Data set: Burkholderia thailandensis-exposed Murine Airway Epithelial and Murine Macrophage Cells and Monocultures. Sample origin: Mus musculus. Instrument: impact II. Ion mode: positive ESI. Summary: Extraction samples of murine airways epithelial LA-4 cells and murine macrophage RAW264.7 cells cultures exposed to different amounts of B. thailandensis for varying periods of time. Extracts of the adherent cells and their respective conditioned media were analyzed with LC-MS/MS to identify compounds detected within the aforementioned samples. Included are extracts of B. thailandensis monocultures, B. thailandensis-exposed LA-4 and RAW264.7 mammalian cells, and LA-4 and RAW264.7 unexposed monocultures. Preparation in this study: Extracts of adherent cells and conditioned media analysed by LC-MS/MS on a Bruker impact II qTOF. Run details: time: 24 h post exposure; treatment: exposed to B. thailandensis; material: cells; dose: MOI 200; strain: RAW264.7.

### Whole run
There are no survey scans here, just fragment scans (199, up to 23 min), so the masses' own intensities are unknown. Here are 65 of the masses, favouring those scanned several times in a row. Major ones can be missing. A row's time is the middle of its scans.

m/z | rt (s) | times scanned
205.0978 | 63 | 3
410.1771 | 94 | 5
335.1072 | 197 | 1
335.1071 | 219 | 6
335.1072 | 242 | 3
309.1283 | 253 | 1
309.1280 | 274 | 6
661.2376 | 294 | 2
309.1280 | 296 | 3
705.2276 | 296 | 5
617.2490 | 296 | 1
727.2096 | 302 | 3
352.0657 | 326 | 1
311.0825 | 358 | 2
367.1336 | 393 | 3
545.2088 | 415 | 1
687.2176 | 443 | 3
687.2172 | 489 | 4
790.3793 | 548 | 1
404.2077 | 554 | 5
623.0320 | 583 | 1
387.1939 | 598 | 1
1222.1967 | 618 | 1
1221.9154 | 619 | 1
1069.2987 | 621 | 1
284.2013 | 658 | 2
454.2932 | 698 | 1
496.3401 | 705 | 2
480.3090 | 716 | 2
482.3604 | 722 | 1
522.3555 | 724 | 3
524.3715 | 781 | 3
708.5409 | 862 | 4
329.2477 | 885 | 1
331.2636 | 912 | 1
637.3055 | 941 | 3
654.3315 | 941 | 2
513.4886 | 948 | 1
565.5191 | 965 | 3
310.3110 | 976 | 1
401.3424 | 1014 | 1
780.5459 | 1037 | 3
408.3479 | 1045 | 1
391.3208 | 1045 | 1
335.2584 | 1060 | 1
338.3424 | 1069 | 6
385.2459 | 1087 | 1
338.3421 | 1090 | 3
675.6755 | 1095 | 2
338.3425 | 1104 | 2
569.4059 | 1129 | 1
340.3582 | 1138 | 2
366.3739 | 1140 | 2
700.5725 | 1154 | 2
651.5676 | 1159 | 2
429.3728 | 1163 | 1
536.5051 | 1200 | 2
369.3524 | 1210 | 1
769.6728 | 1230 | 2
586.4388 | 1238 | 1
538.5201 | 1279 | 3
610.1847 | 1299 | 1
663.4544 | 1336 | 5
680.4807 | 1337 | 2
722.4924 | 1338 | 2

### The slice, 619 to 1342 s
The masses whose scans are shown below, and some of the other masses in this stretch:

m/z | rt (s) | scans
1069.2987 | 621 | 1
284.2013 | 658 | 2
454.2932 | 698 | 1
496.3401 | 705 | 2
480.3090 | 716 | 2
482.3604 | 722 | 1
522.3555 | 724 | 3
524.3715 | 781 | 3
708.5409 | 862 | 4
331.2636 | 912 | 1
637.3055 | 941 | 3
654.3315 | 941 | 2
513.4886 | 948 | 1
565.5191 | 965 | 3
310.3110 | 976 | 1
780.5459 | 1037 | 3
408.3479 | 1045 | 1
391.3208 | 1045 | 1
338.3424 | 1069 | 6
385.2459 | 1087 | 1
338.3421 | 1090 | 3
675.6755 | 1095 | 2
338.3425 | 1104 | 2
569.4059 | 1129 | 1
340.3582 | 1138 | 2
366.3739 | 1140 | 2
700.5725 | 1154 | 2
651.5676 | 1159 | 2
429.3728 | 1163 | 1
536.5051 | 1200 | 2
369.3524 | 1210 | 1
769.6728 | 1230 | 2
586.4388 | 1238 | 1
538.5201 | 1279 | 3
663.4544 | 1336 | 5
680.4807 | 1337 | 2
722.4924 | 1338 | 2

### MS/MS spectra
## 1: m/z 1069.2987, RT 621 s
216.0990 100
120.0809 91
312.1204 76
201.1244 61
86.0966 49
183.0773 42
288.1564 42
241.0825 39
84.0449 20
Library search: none. No confident formula. Small ions: 120.0809 C8H10N+, 86.0966 C5H12N+, 84.0449 C4H6NO+.

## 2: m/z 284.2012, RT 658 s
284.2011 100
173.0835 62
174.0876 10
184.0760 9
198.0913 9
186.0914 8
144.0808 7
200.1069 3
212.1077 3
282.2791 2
[M+H]+ of C19H25NO; best candidate, uncertain: 3-methyl-2-[(E)-non-2-enyl]-1H-quinolin-4-one, CCCCCCC=CCc1[nH]c2ccccc2c(=O)c1C. Likely class: Quinolines and derivatives.
Annotated peaks:
144.0808: C10H10N+ loss of C9H16O
184.0760: C12H10NO+ loss of C7H16
186.0914: C12H12NO+ loss of C7H14
198.0913: C13H12NO+ loss of C6H14
200.1069: C13H14NO+ loss of C6H12
212.1077: C14H14NO+ loss of C5H12
284.2011: C19H26NO+ (precursor)
Ranked candidates for C19H25NO [M+H]+:
62% 3-methyl-2-[(E)-non-2-enyl]-1H-quinolin-4-one, CCCCCCC=CCc1[nH]c2ccccc2c(=O)c1C
6% 2-methyl-3-[(Z)-non-2-enyl]-1H-quinolin-4-one, CCCCCCC=CCc1c(C)[nH]c2ccccc2c1=O
32% not listed

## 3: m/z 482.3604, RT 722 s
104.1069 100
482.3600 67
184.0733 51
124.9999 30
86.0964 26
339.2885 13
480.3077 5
Probably LPC O-16:0, C24H52NO6P, as [M+H]+.
Annotated peaks:
86.0964: C5H12N+
104.1069: C5H14NO+
124.9999: C2H6O4P+
184.0733: C5H15NO4P+
339.2885: C21H39O3+
482.3600: C24H53NO6P+ (precursor)

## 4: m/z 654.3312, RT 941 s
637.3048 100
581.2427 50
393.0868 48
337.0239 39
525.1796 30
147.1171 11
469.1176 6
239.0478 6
[M+NH4]+ of C33H50O8P2; best candidate, uncertain: CC(C)(C)c1ccc(OP2(=O)OCC3(CO2)COP(=O)(Oc2ccc(C(C)(C)C)cc2C(C)(C)C)OC3)c(C(C)(C)C)c1. Likely class: Organic phosphoric acids and derivatives.
Annotated peaks:
147.1171: C11H15+
393.0868: C15H23O8P2+
469.1176: C21H27O8P2+ loss of C12H27N
525.1796: C25H35O8P2+ loss of C8H19N
581.2427: C29H43O8P2+ loss of C4H11N
637.3048: C33H51O8P2+ loss of NH3
Ranked candidates for C33H50O8P2 [M+NH4]+:
66% CC(C)(C)c1ccc(OP2(=O)OCC3(CO2)COP(=O)(Oc2ccc(C(C)(C)C)cc2C(C)(C)C)OC3)c(C(C)(C)C)c1
34% not listed

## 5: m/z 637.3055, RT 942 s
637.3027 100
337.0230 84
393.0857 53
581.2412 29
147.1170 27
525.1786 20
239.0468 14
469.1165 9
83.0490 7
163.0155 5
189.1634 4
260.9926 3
Elutes with scan 4, and the two masses fit one molecule, C33H50O8P2, as [M+NH4]+ there and [M+H]+ here. The ion is then C33H51O8P2+.
Annotated peaks:
83.0490: C5H7O+
147.1170: C11H15+
163.0155: C5H8O4P+
189.1634: C14H21+
239.0468: C11H12O4P+
337.0230: C11H15O8P2+
393.0857: C15H23O8P2+
469.1165: C21H27O8P2+ loss of C12H24
525.1786: C25H35O8P2+ loss of C8H16
581.2412: C29H43O8P2+ loss of C4H8
637.3027: C33H51O8P2+ (precursor)

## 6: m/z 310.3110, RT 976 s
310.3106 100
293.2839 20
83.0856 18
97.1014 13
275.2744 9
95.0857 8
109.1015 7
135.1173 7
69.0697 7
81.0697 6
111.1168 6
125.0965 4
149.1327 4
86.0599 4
A weak lead: FA 20:1 amide, C20H39NO, [M+H]+.
Annotated peaks:
69.0697: C5H9+
81.0697: C6H9+
83.0856: C6H11+
86.0599: C4H8NO+
95.0857: C7H11+
97.1014: C7H13+
109.1015: C8H13+
111.1168: C8H15+ loss of C12H25NO
125.0965: C8H13O+ loss of C12H27N
135.1173: C10H15+
149.1327: C11H17+
275.2744: C20H35+ loss of H2O + NH3
293.2839: C20H37O+ loss of NH3
310.3106: C20H40NO+ (precursor)

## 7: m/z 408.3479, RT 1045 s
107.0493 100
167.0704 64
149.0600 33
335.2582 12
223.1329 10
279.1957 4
Ion formula probably C25H46NO3+. This ion alone may not settle the call.
Annotated peaks:
107.0493: C7H7O+
149.0600: C9H9O2+
167.0704: C9H11O3+
223.1329: C13H19O3+ loss of C12H27N
335.2582: C21H35O3+ loss of C4H11N

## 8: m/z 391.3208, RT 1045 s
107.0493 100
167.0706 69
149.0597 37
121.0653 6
[M+H]+ of C25H42O3; best candidate, uncertain: Octyl-3,5-di-tert-butyl-4-hydroxyhydrocinnamate, CCCCCCCCOC(=O)CCc1cc(C(C)(C)C)c(O)c(C(C)(C)C)c1. Likely class: Fatty Acyls.
Annotated peaks:
107.0493: C7H7O+
121.0653: C8H9O+
149.0597: C9H9O2+
167.0706: C9H11O3+
Ranked candidates for C25H42O3 [M+H]+:
52% Octyl-3,5-di-tert-butyl-4-hydroxyhydrocinnamate, CCCCCCCCOC(=O)CCc1cc(C(C)(C)C)c(O)c(C(C)(C)C)c1
6% 2-ethylhexyl 3-(3,5-ditert-butyl-4-hydroxyphenyl)propanoate, CCCCC(CC)COC(=O)CCc1cc(C(C)(C)C)c(O)c(C(C)(C)C)c1
42% not listed

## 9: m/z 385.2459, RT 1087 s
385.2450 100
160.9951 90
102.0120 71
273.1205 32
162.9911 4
Likely formula C19H36N4S2 ([M+H]+, ion C19H37N4S2+).
Annotated peaks:
273.1205: C11H21N4S2+ loss of C8H16
385.2450: C19H37N4S2+ (precursor)
Ranked candidates for C19H36N4S2 [M+H]+:
23% 4,6-bis(octylsulfanyl)-1,3,5-triazin-2-amine, CCCCCCCCSc1nc(N)nc(SCCCCCCCC)n1
9% 6-(dioctylamino)-1H-1,3,5-triazine-2,4-dithione, CCCCCCCCN(CCCCCCCC)c1nc(=S)[nH]c(=S)[nH]1
7% CCCCC(CC)CSc1nc(N)nc(SCC(CC)CCCC)n1 (in silico)
3% 6-[bis(2-ethylhexyl)amino]-1H-1,3,5-triazine-2,4-dithione, CCCCC(CC)CN(CC(CC)CCCC)c1nc(=S)[nH]c(=S)[nH]1
58% not listed

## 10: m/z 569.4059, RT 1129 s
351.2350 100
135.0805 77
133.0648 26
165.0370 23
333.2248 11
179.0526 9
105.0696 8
Ion formula probably C33H61O3S2+.
Annotated peaks:
105.0696: C8H9+
133.0648: C9H9O+
135.0805: C9H11O+
165.0370: C9H9OS+
179.0526: C10H11OS+
333.2248: C21H33OS+
351.2350: C21H35O2S+
Ranked candidates for C33H60O3S2 [M+H]+:
14% Cc1cc(CSCCCCCCCCCCCCO)cc(CSCCCCCCCCCCCCO)c1O (in silico)
86% not listed

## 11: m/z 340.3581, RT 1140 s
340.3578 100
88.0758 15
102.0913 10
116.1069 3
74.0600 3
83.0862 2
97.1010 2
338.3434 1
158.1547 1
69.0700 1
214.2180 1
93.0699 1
Tentatively Docosanamide, CCCCCCCCCCCCCCCCCCCCCC(N)=O or a related isomer (C22H45NO, [M+H]+). Likely class: Fatty Acyls.
Annotated peaks:
69.0700: C5H9+
74.0600: C3H8NO+
83.0862: C6H11+
88.0758: C4H10NO+
93.0699: C7H9+
97.1010: C7H13+
102.0913: C5H12NO+
116.1069: C6H14NO+
158.1547: C9H20NO+ loss of C13H26
214.2180: C13H28NO+ loss of C9H18
340.3578: C22H46NO+ (precursor)

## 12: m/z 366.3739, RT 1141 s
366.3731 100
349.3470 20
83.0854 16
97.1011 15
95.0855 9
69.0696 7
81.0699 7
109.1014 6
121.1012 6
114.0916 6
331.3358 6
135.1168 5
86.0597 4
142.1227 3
Likely formula C24H47NO ([M+H]+, ion C24H48NO+).
Annotated peaks:
69.0696: C5H9+
81.0699: C6H9+
83.0854: C6H11+
86.0597: C4H8NO+
95.0855: C7H11+
97.1011: C7H13+
109.1014: C8H13+
114.0916: C6H12NO+
121.1012: C9H13+
135.1168: C10H15+
142.1227: C8H16NO+
331.3358: C24H43+ loss of H2O + NH3
349.3470: C24H45O+ loss of NH3
366.3731: C24H48NO+ (precursor)

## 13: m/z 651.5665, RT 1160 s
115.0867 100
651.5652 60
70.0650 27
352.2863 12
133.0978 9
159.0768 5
Tentatively CCCCCCCCC=CCCCCCCCC(=O)OC(CCCCCCCC)CCCCCCC(=O)NC(CCCN)C(=O)O or a related isomer (C39H74N2O5, [M+H]+). Likely class: Carboxylic acids and derivatives.
Annotated peaks:
70.0650: C4H8N+
115.0867: C5H11N2O+
133.0978: C5H13N2O2+
159.0768: C6H11N2O3+
352.2863: C21H38NO3+
651.5652: C39H75N2O5+ (precursor)
Ranked candidates for C39H74N2O5 [M+H]+:
7% CCCCCCC=CCCCCCCCC(=O)OC(CCCCCCCCC)CCCCCCCC(=O)NC(CCCN)C(=O)O
7% CCCCCCCCC=CCCCCCCCC(=O)OC(CCCCCCCC)CCCCCCC(=O)NC(CCCN)C(=O)O
86% not listed

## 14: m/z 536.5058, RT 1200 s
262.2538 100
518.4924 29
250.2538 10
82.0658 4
Likely formula C34H65NO3 ([M+H]+, ion C34H66NO3+). Likely class: Sphingolipids.
Annotated peaks:
250.2538: C17H32N+
262.2538: C18H32N+
518.4924: C34H64NO2+ loss of H2O

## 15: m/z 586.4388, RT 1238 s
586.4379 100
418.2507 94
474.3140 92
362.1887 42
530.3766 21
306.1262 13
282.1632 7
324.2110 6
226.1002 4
Likely formula C36H60NO3P ([M+H]+, ion C36H61NO3P+). Likely class: Benzene and substituted derivatives.
Annotated peaks:
362.1887: C20H29NO3P+
418.2507: C24H37NO3P+ loss of C12H24
474.3140: C28H45NO3P+ loss of C8H16
530.3766: C32H53NO3P+ loss of C4H8
586.4379: C36H61NO3P+ (precursor)
Ranked candidates for C36H60NO3P [M+H]+:
11% CCCCN(CCCC)P(=O)(Oc1ccc(C(C)(C)C)cc1C(C)(C)C)Oc1ccc(C(C)(C)C)cc1C(C)(C)C (in silico)
3% CC(C)(C)c1cc(C(C)(C)C)c(OP(N)(=O)Oc2c(C(C)(C)C)cc(C(C)(C)C)cc2C(C)(C)C)c(C(C)(C)C)c1 (in silico)
86% not listed

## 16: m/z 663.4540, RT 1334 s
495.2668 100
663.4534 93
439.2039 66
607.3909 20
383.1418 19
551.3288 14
[M+H]+, C42H63O4P, CC(C)(C)c1ccc(OP(=O)(Oc2ccc(C(C)(C)C)cc2C(C)(C)C)Oc2ccc(C(C)(C)C)cc2C(C)(C)C)c(C(C)(C)C)c1, Tris(2,4-di-tert-butylphenyl)phosphate [level 2]. Class: Organic acids and derivatives > Organic phosphoric acids and derivatives.
Annotated peaks:
383.1418: C22H24O4P+
439.2039: C26H32O4P+
495.2668: C30H40O4P+ loss of C12H24
551.3288: C34H48O4P+ loss of C8H16
607.3909: C38H56O4P+ loss of C4H8
663.4534: C42H64O4P+ (precursor)

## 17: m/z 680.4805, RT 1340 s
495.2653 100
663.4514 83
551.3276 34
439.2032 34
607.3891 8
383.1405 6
Elutes with scan 16, and together they fit one molecule, C42H63O4P, as [M+H]+ there and [M+NH4]+ here. Likely Tris(2,4-di-tert-butylphenyl)phosphate, CC(C)(C)c1ccc(OP(=O)(Oc2ccc(C(C)(C)C)cc2C(C)(C)C)Oc2ccc(C(C)(C)C)cc2C(C)(C)C)c(C(C)(C)C)c1 (C42H63O4P, [M+NH4]+). Likely class: Organic phosphoric acids and derivatives.
Annotated peaks:
383.1405: C22H24O4P+
439.2032: C26H32O4P+
495.2653: C30H40O4P+ loss of C12H27N
551.3276: C34H48O4P+ loss of C8H19N
607.3891: C38H56O4P+ loss of C4H11N
663.4514: C42H64O4P+ loss of NH3
Ranked candidates for C42H63O4P [M+NH4]+:
71% Tris(2,4-di-tert-butylphenyl)phosphate, CC(C)(C)c1ccc(OP(=O)(Oc2ccc(C(C)(C)C)cc2C(C)(C)C)Oc2ccc(C(C)(C)C)cc2C(C)(C)C)c(C(C)(C)C)c1
4% tris(3,5-ditert-butylphenyl) phosphate, CC(C)(C)c1cc(OP(=O)(Oc2cc(C(C)(C)C)cc(C(C)(C)C)c2)Oc2cc(C(C)(C)C)cc(C(C)(C)C)c2)cc(C(C)(C)C)c1
25% not listed

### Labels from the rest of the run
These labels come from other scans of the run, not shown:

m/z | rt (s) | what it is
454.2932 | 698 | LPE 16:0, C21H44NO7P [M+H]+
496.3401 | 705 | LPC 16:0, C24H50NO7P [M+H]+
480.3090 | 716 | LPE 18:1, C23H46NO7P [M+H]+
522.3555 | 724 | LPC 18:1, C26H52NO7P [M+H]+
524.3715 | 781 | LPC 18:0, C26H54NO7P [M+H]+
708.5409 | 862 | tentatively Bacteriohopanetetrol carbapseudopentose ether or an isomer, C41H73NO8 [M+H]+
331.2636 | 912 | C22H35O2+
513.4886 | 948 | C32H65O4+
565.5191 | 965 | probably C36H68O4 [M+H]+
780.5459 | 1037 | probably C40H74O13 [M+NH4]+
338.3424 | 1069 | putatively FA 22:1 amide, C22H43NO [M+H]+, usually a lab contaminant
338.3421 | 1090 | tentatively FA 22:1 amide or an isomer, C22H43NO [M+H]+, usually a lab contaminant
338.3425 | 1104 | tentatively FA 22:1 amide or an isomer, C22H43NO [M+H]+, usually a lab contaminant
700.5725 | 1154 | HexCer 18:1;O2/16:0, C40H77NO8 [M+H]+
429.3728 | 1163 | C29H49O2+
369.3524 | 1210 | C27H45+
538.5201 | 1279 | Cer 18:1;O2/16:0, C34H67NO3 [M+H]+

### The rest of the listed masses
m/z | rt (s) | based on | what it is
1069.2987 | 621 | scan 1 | unlabelled
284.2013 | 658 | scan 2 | tentatively 3-methyl-2-[(E)-non-2-enyl]-1H-quinolin-4-one, C19H25NO [M+H]+
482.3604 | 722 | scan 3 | likely LPC O-16:0, C24H52NO6P [M+H]+
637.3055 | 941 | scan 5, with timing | probably [M+H]+ of the molecule that gives 654.3315 (C33H50O8P2), usually a lab contaminant
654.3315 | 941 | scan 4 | tentatively CC(C)(C)c1ccc(OP2(=O)OCC3(CO2)COP(=O)(Oc2ccc(C(C)(C)C)cc2C(C)(C)C)OC3)c(C(C)(C)C)c1, C33H50O8P2 [M+NH4]+, usually a lab contaminant
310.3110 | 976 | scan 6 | tentatively FA 20:1 amide, C20H39NO [M+H]+
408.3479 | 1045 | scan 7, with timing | probably [M+NH4]+ of the molecule that gives 391.3208 (C25H42O3), usually a lab contaminant
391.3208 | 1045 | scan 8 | tentatively Octyl-3,5-di-tert-butyl-4-hydroxyhydrocinnamate, C25H42O3 [M+H]+, usually a lab contaminant
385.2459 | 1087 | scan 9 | probably C19H36N4S2 [M+H]+
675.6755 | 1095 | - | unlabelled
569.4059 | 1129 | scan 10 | tentatively C33H61O3S2+
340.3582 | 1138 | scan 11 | tentatively Docosanamide or an isomer, C22H45NO [M+H]+, usually a lab contaminant
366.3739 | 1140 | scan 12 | probably C24H47NO [M+H]+
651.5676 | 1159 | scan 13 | tentatively CCCCCCCCC=CCCCCCCCC(=O)OC(CCCCCCCC)CCCCCCC(=O)NC(CCCN)C(=O)O or an isomer, C39H74N2O5 [M+H]+
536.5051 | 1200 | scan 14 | probably C34H65NO3 [M+H]+
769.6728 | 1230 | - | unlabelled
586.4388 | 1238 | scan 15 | probably C36H60NO3P [M+H]+
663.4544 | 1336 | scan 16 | putatively Tris(2,4-di-tert-butylphenyl)phosphate, C42H63O4P [M+H]+, usually a lab contaminant
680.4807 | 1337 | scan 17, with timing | probably [M+NH4]+ of the molecule that gives 663.4544 (putatively Tris(2,4-di-tert-butylphenyl)phosphate), usually a lab contaminant
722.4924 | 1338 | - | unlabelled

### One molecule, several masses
- At 941 s, 2 masses probably come from one molecule, tentatively CC(C)(C)c1ccc(OP2(=O)OCC3(CO2)COP(=O)(Oc2ccc(C(C)(C)C)cc2C(C)(C)C)OC3)c(C(C)(C)C)c1 (C33H50O8P2), usually a lab contaminant: 654.3315 [M+NH4]+ and 637.3055 [M+H]+.
- At 1045 s, 2 masses probably come from one molecule, tentatively Octyl-3,5-di-tert-butyl-4-hydroxyhydrocinnamate (C25H42O3), usually a lab contaminant: 391.3208 [M+H]+ and 408.3479 [M+NH4]+.
- At 1336 s, 2 masses probably come from one molecule, putatively Tris(2,4-di-tert-butylphenyl)phosphate (C42H63O4P), usually a lab contaminant: 663.4544 [M+H]+ and 680.4807 [M+NH4]+.